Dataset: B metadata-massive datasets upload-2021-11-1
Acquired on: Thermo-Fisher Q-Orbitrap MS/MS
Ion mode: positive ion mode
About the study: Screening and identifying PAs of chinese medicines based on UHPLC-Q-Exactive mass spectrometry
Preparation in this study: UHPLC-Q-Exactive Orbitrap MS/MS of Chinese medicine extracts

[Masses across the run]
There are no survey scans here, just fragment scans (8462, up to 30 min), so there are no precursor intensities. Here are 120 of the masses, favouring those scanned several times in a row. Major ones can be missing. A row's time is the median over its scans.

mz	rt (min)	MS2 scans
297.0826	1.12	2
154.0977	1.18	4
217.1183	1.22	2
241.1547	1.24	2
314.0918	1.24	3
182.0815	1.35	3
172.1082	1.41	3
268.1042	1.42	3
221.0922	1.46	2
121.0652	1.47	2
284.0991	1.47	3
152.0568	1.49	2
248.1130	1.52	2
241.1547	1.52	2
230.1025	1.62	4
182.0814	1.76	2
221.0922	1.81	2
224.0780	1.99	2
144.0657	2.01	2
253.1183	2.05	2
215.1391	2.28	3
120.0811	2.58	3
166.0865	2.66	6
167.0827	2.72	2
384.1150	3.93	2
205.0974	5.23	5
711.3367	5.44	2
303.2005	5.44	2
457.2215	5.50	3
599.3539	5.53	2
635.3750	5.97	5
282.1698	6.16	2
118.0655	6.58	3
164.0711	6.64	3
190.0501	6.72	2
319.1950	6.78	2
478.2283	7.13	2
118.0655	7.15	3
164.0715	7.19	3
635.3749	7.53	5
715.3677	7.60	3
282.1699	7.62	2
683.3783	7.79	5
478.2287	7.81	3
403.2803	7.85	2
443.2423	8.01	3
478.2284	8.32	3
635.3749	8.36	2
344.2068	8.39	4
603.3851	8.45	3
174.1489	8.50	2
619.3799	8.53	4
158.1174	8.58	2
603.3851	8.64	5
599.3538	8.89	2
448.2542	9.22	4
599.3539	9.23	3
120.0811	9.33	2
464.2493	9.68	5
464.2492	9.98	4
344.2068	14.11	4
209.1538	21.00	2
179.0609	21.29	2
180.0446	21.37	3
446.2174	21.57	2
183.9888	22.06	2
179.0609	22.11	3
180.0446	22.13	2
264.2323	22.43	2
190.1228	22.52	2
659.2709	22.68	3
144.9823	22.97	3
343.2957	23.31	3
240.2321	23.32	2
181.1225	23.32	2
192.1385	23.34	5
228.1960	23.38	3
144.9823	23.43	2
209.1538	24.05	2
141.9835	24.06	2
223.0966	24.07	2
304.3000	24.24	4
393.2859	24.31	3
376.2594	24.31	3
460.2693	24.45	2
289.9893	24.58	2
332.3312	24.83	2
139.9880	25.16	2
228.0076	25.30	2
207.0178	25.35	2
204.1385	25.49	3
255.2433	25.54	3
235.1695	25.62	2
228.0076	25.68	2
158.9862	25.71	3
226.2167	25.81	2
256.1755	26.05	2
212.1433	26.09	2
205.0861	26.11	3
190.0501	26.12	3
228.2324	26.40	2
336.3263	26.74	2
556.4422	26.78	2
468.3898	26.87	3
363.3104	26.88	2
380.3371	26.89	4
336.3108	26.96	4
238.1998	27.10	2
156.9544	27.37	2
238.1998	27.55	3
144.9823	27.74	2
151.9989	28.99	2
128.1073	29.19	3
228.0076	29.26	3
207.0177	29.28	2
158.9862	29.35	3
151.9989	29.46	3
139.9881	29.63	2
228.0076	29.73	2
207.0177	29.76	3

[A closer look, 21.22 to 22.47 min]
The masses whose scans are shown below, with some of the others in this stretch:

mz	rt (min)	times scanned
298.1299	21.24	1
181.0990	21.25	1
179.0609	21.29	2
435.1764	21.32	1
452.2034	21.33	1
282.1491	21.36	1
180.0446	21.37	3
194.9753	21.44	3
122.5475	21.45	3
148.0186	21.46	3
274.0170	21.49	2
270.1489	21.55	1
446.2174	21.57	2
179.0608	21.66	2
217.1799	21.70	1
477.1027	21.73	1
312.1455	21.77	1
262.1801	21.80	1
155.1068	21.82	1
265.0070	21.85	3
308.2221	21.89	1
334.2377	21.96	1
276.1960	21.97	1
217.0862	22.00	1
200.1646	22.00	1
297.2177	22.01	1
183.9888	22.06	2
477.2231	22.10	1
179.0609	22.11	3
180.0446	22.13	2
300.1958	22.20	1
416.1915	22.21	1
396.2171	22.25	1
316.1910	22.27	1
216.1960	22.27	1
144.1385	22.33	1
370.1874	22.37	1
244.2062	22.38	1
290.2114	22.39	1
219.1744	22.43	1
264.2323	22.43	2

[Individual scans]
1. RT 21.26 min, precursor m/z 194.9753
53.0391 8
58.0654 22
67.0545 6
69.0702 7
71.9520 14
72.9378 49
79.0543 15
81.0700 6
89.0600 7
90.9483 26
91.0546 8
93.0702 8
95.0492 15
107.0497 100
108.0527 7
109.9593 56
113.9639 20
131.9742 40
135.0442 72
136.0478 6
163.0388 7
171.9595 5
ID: Not annotated.

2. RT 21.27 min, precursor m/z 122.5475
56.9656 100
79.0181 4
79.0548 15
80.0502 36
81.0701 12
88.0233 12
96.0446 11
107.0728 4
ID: Unassigned.

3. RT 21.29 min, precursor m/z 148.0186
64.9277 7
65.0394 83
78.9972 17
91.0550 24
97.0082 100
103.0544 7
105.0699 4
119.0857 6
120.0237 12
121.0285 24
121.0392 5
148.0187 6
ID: Mass differences fit CO to 120.0237.

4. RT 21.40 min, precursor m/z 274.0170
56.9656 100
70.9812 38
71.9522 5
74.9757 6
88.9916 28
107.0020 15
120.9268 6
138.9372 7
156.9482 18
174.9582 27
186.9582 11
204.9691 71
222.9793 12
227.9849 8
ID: Reads as inorganic or metal-containing ion. Estimated probability 0.80.

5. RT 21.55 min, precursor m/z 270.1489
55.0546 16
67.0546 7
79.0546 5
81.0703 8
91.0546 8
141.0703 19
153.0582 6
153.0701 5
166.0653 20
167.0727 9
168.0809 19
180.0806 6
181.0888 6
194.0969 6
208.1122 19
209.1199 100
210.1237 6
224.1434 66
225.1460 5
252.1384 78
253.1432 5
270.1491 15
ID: C17H20NO2+; most likely C17H19NO2 as [M+H]+. No structure assigned. Estimated probability 0.96.
Fragment ions:
- m/z 270.1491 C17H20NO2+ (precursor)
- m/z 252.1384 C17H18NO+
- m/z 224.1434 C16H18N+
- m/z 209.1199 C15H15N+•
- m/z 208.1122 C15H14N+
- m/z 194.0969 C14H12N+
- m/z 180.0806 C13H10N+
- m/z 168.0809 C12H10N+
- m/z 166.0653 C12H8N+
- m/z 153.0701 C12H9+
- m/z 141.0703 C11H9+
- m/z 91.0546 C7H7+
- m/z 81.0703 C6H9+
- m/z 79.0546 C6H7+
- m/z 67.0546 C5H7+
- m/z 55.0546 C4H7+

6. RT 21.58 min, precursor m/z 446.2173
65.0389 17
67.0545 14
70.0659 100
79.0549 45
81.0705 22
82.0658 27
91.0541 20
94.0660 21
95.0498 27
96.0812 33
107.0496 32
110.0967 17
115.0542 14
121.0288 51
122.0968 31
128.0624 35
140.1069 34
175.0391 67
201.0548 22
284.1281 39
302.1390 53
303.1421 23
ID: C24H32NO7+; most likely C24H31NO7 as [M+H]+. No structure assigned. Estimated probability 0.76.
Fragment ions:
- m/z 302.1390 C17H20NO4+
- m/z 284.1281 C17H18NO3+
- m/z 201.0548 C12H9O3+
- m/z 175.0391 C10H7O3+
- m/z 140.1069 C8H14NO+
- m/z 128.0624 C10H8+•
- m/z 122.0968 C8H12N+
- m/z 121.0288 C7H5O2+
- m/z 115.0542 C9H7+
- m/z 110.0967 C7H12N+
- m/z 107.0496 C7H7O+
- m/z 96.0812 C6H10N+
- m/z 95.0498 C6H7O+
- m/z 94.0660 C6H8N+
- m/z 91.0541 C7H7+
- m/z 82.0658 C5H8N+
- m/z 81.0705 C6H9+
- m/z 79.0549 C6H7+
- m/z 70.0659 C4H8N+
- m/z 67.0545 C5H7+
- m/z 65.0389 C5H5+

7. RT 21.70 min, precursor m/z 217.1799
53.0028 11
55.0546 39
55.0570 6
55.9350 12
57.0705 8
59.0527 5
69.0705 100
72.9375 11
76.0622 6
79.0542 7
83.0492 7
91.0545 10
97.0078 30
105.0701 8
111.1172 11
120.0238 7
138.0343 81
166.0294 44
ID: C12H25O3+; most likely C12H24O3 as [M+H]+. No structure assigned. Much of the strong signal is not assigned to this ion.

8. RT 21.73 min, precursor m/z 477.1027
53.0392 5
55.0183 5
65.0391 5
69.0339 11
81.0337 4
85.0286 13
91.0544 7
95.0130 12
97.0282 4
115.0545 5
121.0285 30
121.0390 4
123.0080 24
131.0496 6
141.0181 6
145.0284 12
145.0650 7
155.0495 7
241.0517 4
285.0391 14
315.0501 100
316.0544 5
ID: C22H21O12+; most likely C22H20O12 as [M+H]+. No structure assigned. Estimated probability 0.94.
Fragment ions:
- m/z 315.0501 C16H11O7+
- m/z 155.0495 C11H7O+
- m/z 145.0650 C10H9O+
- m/z 145.0284 C9H5O2+
- m/z 141.0181 C6H5O4+
- m/z 131.0496 C9H7O+
- m/z 121.0285 C7H5O2+
- m/z 115.0545 C9H7+
- m/z 97.0282 C5H5O2+
- m/z 95.0130 C5H3O2+
- m/z 91.0544 C7H7+
- m/z 85.0286 C4H5O2+
- m/z 81.0337 C5H5O+
- m/z 69.0339 C4H5O+
- m/z 65.0391 C5H5+
- m/z 55.0183 C3H3O+
- m/z 53.0392 C4H5+

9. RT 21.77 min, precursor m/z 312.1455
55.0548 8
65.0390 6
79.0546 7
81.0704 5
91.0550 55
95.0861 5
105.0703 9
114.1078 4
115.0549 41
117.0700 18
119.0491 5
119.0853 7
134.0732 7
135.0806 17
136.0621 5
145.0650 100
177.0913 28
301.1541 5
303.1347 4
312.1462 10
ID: By mass alone: 136.0621 C5H6N5+, 135.0806 C9H11O+, 119.0491 C8H7O+, 117.0700 C9H9+, 115.0549 C9H7+, 105.0703 C8H9+, 95.0861 C7H11+, 81.0704 C6H9+, 79.0546 C6H7+, 65.0390 C5H5+, 55.0548 C4H7+.

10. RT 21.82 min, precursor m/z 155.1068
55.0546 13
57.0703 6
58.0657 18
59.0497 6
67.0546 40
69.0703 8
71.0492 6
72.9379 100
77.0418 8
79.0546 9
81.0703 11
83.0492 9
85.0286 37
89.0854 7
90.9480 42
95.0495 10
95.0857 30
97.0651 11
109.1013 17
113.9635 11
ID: C9H15O2+; most likely C9H14O2 as [M+H]+. No structure assigned. Much of the strong signal is not assigned to this ion.

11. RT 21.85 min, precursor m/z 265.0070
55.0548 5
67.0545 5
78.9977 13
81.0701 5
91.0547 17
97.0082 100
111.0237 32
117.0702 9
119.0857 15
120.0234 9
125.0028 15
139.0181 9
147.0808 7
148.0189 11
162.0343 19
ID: By mass alone: 55.0548 C4H7+.

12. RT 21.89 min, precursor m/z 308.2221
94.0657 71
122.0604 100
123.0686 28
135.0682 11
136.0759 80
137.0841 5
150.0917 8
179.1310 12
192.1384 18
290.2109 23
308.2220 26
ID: C18H30NO3+; most likely C18H29NO3 as [M+H]+. No structure assigned. Estimated probability 0.98. Class: Pyridines and derivatives.
Structure candidates for C18H29NO3 [M+H]+, most likely first:
- 1-hydroxy-12-(5-hydroxy-6-methylpyridin-2-yl)dodecan-6-one, Cc1nc(CCCCCCC(=O)CCCCCO)ccc1O: 0.25
- Cc1ccc(O)c(CCCCCCCCCCCC(=O)O)n1 (in silico): 0.05
- none of these: 0.70
Fragment ions:
- m/z 308.2220 C18H30NO3+ (precursor)
- m/z 192.1384 C12H18NO+
- m/z 179.1310 C11H17NO+•
- m/z 150.0917 C9H12NO+
- m/z 136.0759 C8H10NO+
- m/z 135.0682 C8H9NO+•
- m/z 123.0686 C7H9NO+•
- m/z 122.0604 C7H8NO+
- m/z 94.0657 C6H8N+

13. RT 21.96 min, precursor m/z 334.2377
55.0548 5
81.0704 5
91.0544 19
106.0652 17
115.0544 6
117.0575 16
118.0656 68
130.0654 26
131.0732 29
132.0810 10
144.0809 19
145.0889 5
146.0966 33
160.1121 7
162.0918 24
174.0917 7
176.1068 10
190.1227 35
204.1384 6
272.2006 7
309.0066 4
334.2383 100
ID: C20H32NO3+; most likely C20H31NO3 as [M+H]+. No structure assigned. Estimated probability 0.74.
Fragment ions:
- m/z 334.2383 C20H32NO3+ (precursor)
- m/z 204.1384 C13H18NO+
- m/z 190.1227 C12H16NO+
- m/z 176.1068 C11H14NO+
- m/z 174.0917 C11H12NO+
- m/z 162.0918 C10H12NO+
- m/z 160.1121 C11H14N+
- m/z 146.0966 C10H12N+
- m/z 144.0809 C10H10N+
- m/z 132.0810 C9H10N+
- m/z 131.0732 C9H9N+•
- m/z 130.0654 C9H8N+
- m/z 118.0656 C8H8N+
- m/z 117.0575 C8H7N+•
- m/z 115.0544 C9H7+
- m/z 106.0652 C7H8N+
- m/z 91.0544 C7H7+
- m/z 81.0704 C6H9+
- m/z 55.0548 C4H7+

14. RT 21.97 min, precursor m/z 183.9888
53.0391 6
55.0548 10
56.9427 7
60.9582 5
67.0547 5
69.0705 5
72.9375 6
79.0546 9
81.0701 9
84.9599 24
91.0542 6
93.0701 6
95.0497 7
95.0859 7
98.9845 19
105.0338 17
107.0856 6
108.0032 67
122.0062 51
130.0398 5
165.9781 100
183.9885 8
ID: C7H6NOS2+; most likely C7H5NOS2 as [M+H]+. No structure assigned. Estimated probability 0.96.
Structure candidates for C7H5NOS2 [M+H]+, most likely first:
- 2-hydroxysulfanyl-1,3-benzothiazole, OSc1nc2ccccc2s1: 0.35
- N-(1,2-benzodithiol-3-ylidene)hydroxylamine, ON=c1ssc2ccccc12: 0.08
- none of these: 0.57
Fragment ions:
- m/z 183.9885 C7H6NOS2+ (precursor)
- m/z 165.9781 C7H4NS2+
- m/z 122.0062 C6H4NS+
- m/z 108.0032 C6H4S+•
- m/z 105.0338 C7H5O+
- m/z 53.0391 C4H5+

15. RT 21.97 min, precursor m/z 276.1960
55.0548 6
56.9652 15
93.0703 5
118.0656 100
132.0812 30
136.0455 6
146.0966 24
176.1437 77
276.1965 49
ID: The ion is C17H26NO2+. Estimated probability 0.99.
Fragment ions:
- m/z 276.1965 C17H26NO2+ (precursor)
- m/z 176.1437 C12H18N+
- m/z 146.0966 C10H12N+
- m/z 132.0812 C9H10N+
- m/z 118.0656 C8H8N+
- m/z 93.0703 C7H9+
- m/z 55.0548 C4H7+

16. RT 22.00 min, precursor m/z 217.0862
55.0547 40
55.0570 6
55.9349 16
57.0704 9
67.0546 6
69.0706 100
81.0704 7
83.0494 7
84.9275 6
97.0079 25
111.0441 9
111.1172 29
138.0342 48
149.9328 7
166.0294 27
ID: By mass alone: 111.0441 C6H7O2+, 83.0494 C5H7O+, 81.0704 C6H9+, 67.0546 C5H7+, 55.0547 C4H7+.

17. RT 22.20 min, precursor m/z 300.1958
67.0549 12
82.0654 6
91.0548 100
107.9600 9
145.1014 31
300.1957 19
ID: The ion is C19H26NO2+. Estimated probability 1.00.
Fragment ions:
- m/z 300.1957 C19H26NO2+ (precursor)
- m/z 145.1014 C11H13+
- m/z 91.0548 C7H7+
- m/z 82.0654 C5H8N+
- m/z 67.0549 C5H7+

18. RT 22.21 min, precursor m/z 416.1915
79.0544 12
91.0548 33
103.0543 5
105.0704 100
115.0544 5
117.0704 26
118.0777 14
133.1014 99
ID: Tentative formulas, best first: C19H30NO9+, score 0.83. The first would be C19H26O9 as [M+NH4]+. Under C19H30NO9+: assigned product ions: 133.1014 C10H13+, 117.0704 C9H9+, 115.0544 C9H7+, 105.0704 C8H9+, 103.0543 C8H7+, 91.0548 C7H7+, 79.0544 C6H7+.

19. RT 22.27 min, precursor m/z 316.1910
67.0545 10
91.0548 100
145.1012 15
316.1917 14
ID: The ion is C19H26NO3+. Estimated probability 0.99.
Fragment ions:
- m/z 316.1917 C19H26NO3+ (precursor)
- m/z 145.1012 C11H13+
- m/z 91.0548 C7H7+
- m/z 67.0545 C5H7+

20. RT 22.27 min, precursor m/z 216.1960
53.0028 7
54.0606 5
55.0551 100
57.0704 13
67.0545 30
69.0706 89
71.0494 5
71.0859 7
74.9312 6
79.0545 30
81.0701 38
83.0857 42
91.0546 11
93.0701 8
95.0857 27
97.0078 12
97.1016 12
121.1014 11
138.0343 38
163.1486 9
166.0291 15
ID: The ion is C12H26NO2+. Estimated probability 1.00.
Fragment ions:
- m/z 163.1486 C12H19+
- m/z 121.1014 C9H13+
- m/z 97.1016 C7H13+
- m/z 95.0857 C7H11+
- m/z 93.0701 C7H9+
- m/z 91.0546 C7H7+
- m/z 83.0857 C6H11+
- m/z 81.0701 C6H9+
- m/z 79.0545 C6H7+
- m/z 71.0859 C5H11+
- m/z 71.0494 C4H7O+
- m/z 69.0706 C5H9+
- m/z 67.0545 C5H7+
- m/z 57.0704 C4H9+
- m/z 55.0551 C4H7+
- m/z 53.0028 C3HO+

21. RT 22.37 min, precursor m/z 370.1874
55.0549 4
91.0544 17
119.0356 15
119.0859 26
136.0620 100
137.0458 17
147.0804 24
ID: Ion formula probably C19H24N5O3+. Estimated probability 0.60.
Fragment ions:
- m/z 147.0804 C10H11O+
- m/z 137.0458 C5H5N4O+
- m/z 136.0620 C5H6N5+
- m/z 119.0859 C9H11+
- m/z 119.0356 C5H3N4+
- m/z 91.0544 C7H7+
- m/z 55.0549 C4H7+

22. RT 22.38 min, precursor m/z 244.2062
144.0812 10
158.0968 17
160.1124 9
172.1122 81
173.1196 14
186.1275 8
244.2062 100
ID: The ion is C17H26N+. Estimated probability 0.99.
Fragment ions:
- m/z 244.2062 C17H26N+ (precursor)
- m/z 186.1275 C13H16N+
- m/z 173.1196 C12H15N+•
- m/z 172.1122 C12H14N+
- m/z 160.1124 C11H14N+
- m/z 158.0968 C11H12N+
- m/z 144.0812 C10H10N+

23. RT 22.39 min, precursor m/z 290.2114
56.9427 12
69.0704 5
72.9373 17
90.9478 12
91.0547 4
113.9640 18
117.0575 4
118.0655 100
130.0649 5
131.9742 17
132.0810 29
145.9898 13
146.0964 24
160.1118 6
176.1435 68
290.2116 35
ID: The ion is C18H28NO2+. Estimated probability 0.98.
Fragment ions:
- m/z 290.2116 C18H28NO2+ (precursor)
- m/z 176.1435 C12H18N+
- m/z 160.1118 C11H14N+
- m/z 146.0964 C10H12N+
- m/z 132.0810 C9H10N+
- m/z 130.0649 C9H8N+
- m/z 118.0655 C8H8N+
- m/z 91.0547 C7H7+
- m/z 69.0704 C5H9+

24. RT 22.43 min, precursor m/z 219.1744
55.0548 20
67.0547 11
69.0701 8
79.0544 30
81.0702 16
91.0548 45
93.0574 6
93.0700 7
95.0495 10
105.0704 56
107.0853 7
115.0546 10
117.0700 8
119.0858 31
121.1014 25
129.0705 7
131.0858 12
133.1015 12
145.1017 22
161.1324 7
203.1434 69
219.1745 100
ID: The ion is C15H23O+. Estimated probability 1.00.
Fragment ions:
- m/z 219.1745 C15H23O+ (precursor)
- m/z 203.1434 C14H19O+
- m/z 161.1324 C12H17+
- m/z 145.1017 C11H13+
- m/z 133.1015 C10H13+
- m/z 131.0858 C10H11+
- m/z 121.1014 C9H13+
- m/z 119.0858 C9H11+
- m/z 117.0700 C9H9+
- m/z 115.0546 C9H7+
- m/z 107.0853 C8H11+
- m/z 105.0704 C8H9+
- m/z 95.0495 C6H7O+
- m/z 93.0700 C7H9+
- m/z 91.0548 C7H7+
- m/z 81.0702 C6H9+
- m/z 79.0544 C6H7+
- m/z 69.0701 C5H9+
- m/z 67.0547 C5H7+
- m/z 55.0548 C4H7+

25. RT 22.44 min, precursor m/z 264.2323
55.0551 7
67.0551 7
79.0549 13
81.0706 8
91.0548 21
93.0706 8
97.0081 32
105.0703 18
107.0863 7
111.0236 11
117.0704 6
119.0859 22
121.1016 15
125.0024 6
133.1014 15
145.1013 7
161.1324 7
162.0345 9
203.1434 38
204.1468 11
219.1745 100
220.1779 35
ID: The ion is C17H30NO+. Estimated probability 1.00. Class: Benzene and substituted derivatives.
Fragment ions:
- m/z 219.1745 C15H23O+
- m/z 161.1324 C12H17+
- m/z 145.1013 C11H13+
- m/z 133.1014 C10H13+
- m/z 121.1016 C9H13+
- m/z 119.0859 C9H11+
- m/z 117.0704 C9H9+
- m/z 107.0863 C8H11+
- m/z 105.0703 C8H9+
- m/z 93.0706 C7H9+
- m/z 91.0548 C7H7+
- m/z 81.0706 C6H9+
- m/z 79.0549 C6H7+
- m/z 67.0551 C5H7+
- m/z 55.0551 C4H7+

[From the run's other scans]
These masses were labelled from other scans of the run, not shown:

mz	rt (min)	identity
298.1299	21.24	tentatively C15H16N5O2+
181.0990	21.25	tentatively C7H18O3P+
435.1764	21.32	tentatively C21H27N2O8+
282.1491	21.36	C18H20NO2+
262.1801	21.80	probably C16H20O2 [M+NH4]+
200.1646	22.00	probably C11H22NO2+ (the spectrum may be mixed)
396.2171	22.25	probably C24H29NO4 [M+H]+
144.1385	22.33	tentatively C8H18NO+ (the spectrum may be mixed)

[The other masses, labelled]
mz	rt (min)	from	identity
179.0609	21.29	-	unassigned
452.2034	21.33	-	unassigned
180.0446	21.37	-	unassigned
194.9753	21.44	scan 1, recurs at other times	unassigned (perhaps background, or a peak's tail)
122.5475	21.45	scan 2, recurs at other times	unassigned (perhaps background, or a peak's tail)
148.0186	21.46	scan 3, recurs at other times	unassigned (perhaps background, or a peak's tail)
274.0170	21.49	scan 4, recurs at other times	probably an inorganic or metal-containing ion (perhaps background, or a peak's tail)
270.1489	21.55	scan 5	probably C17H19NO2 [M+H]+
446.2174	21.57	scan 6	probably C24H31NO7 [M+H]+
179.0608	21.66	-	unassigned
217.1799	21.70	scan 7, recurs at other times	probably C12H24O3 [M+H]+ (the spectrum may be mixed) (perhaps background, or a peak's tail)
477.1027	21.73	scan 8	probably C22H20O12 [M+H]+
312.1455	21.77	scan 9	unassigned
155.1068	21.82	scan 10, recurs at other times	probably C9H14O2 [M+H]+ (the spectrum may be mixed) (perhaps background, or a peak's tail)
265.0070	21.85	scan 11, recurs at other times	unassigned (perhaps background, or a peak's tail)
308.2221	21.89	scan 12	probably C18H29NO3 [M+H]+
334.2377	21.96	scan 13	probably C20H31NO3 [M+H]+
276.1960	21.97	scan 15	C17H26NO2+
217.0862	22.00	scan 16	unassigned
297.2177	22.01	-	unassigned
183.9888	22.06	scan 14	probably C7H5NOS2 [M+H]+
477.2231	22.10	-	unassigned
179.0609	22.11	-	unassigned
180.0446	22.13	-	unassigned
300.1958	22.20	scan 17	C19H26NO2+
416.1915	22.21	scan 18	unassigned
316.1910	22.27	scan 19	C19H26NO3+
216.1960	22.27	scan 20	C12H26NO2+
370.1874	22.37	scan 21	tentatively C19H24N5O3+
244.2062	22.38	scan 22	C17H26N+
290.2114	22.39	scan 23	C18H28NO2+
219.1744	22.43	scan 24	C15H23O+
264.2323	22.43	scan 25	C17H30NO+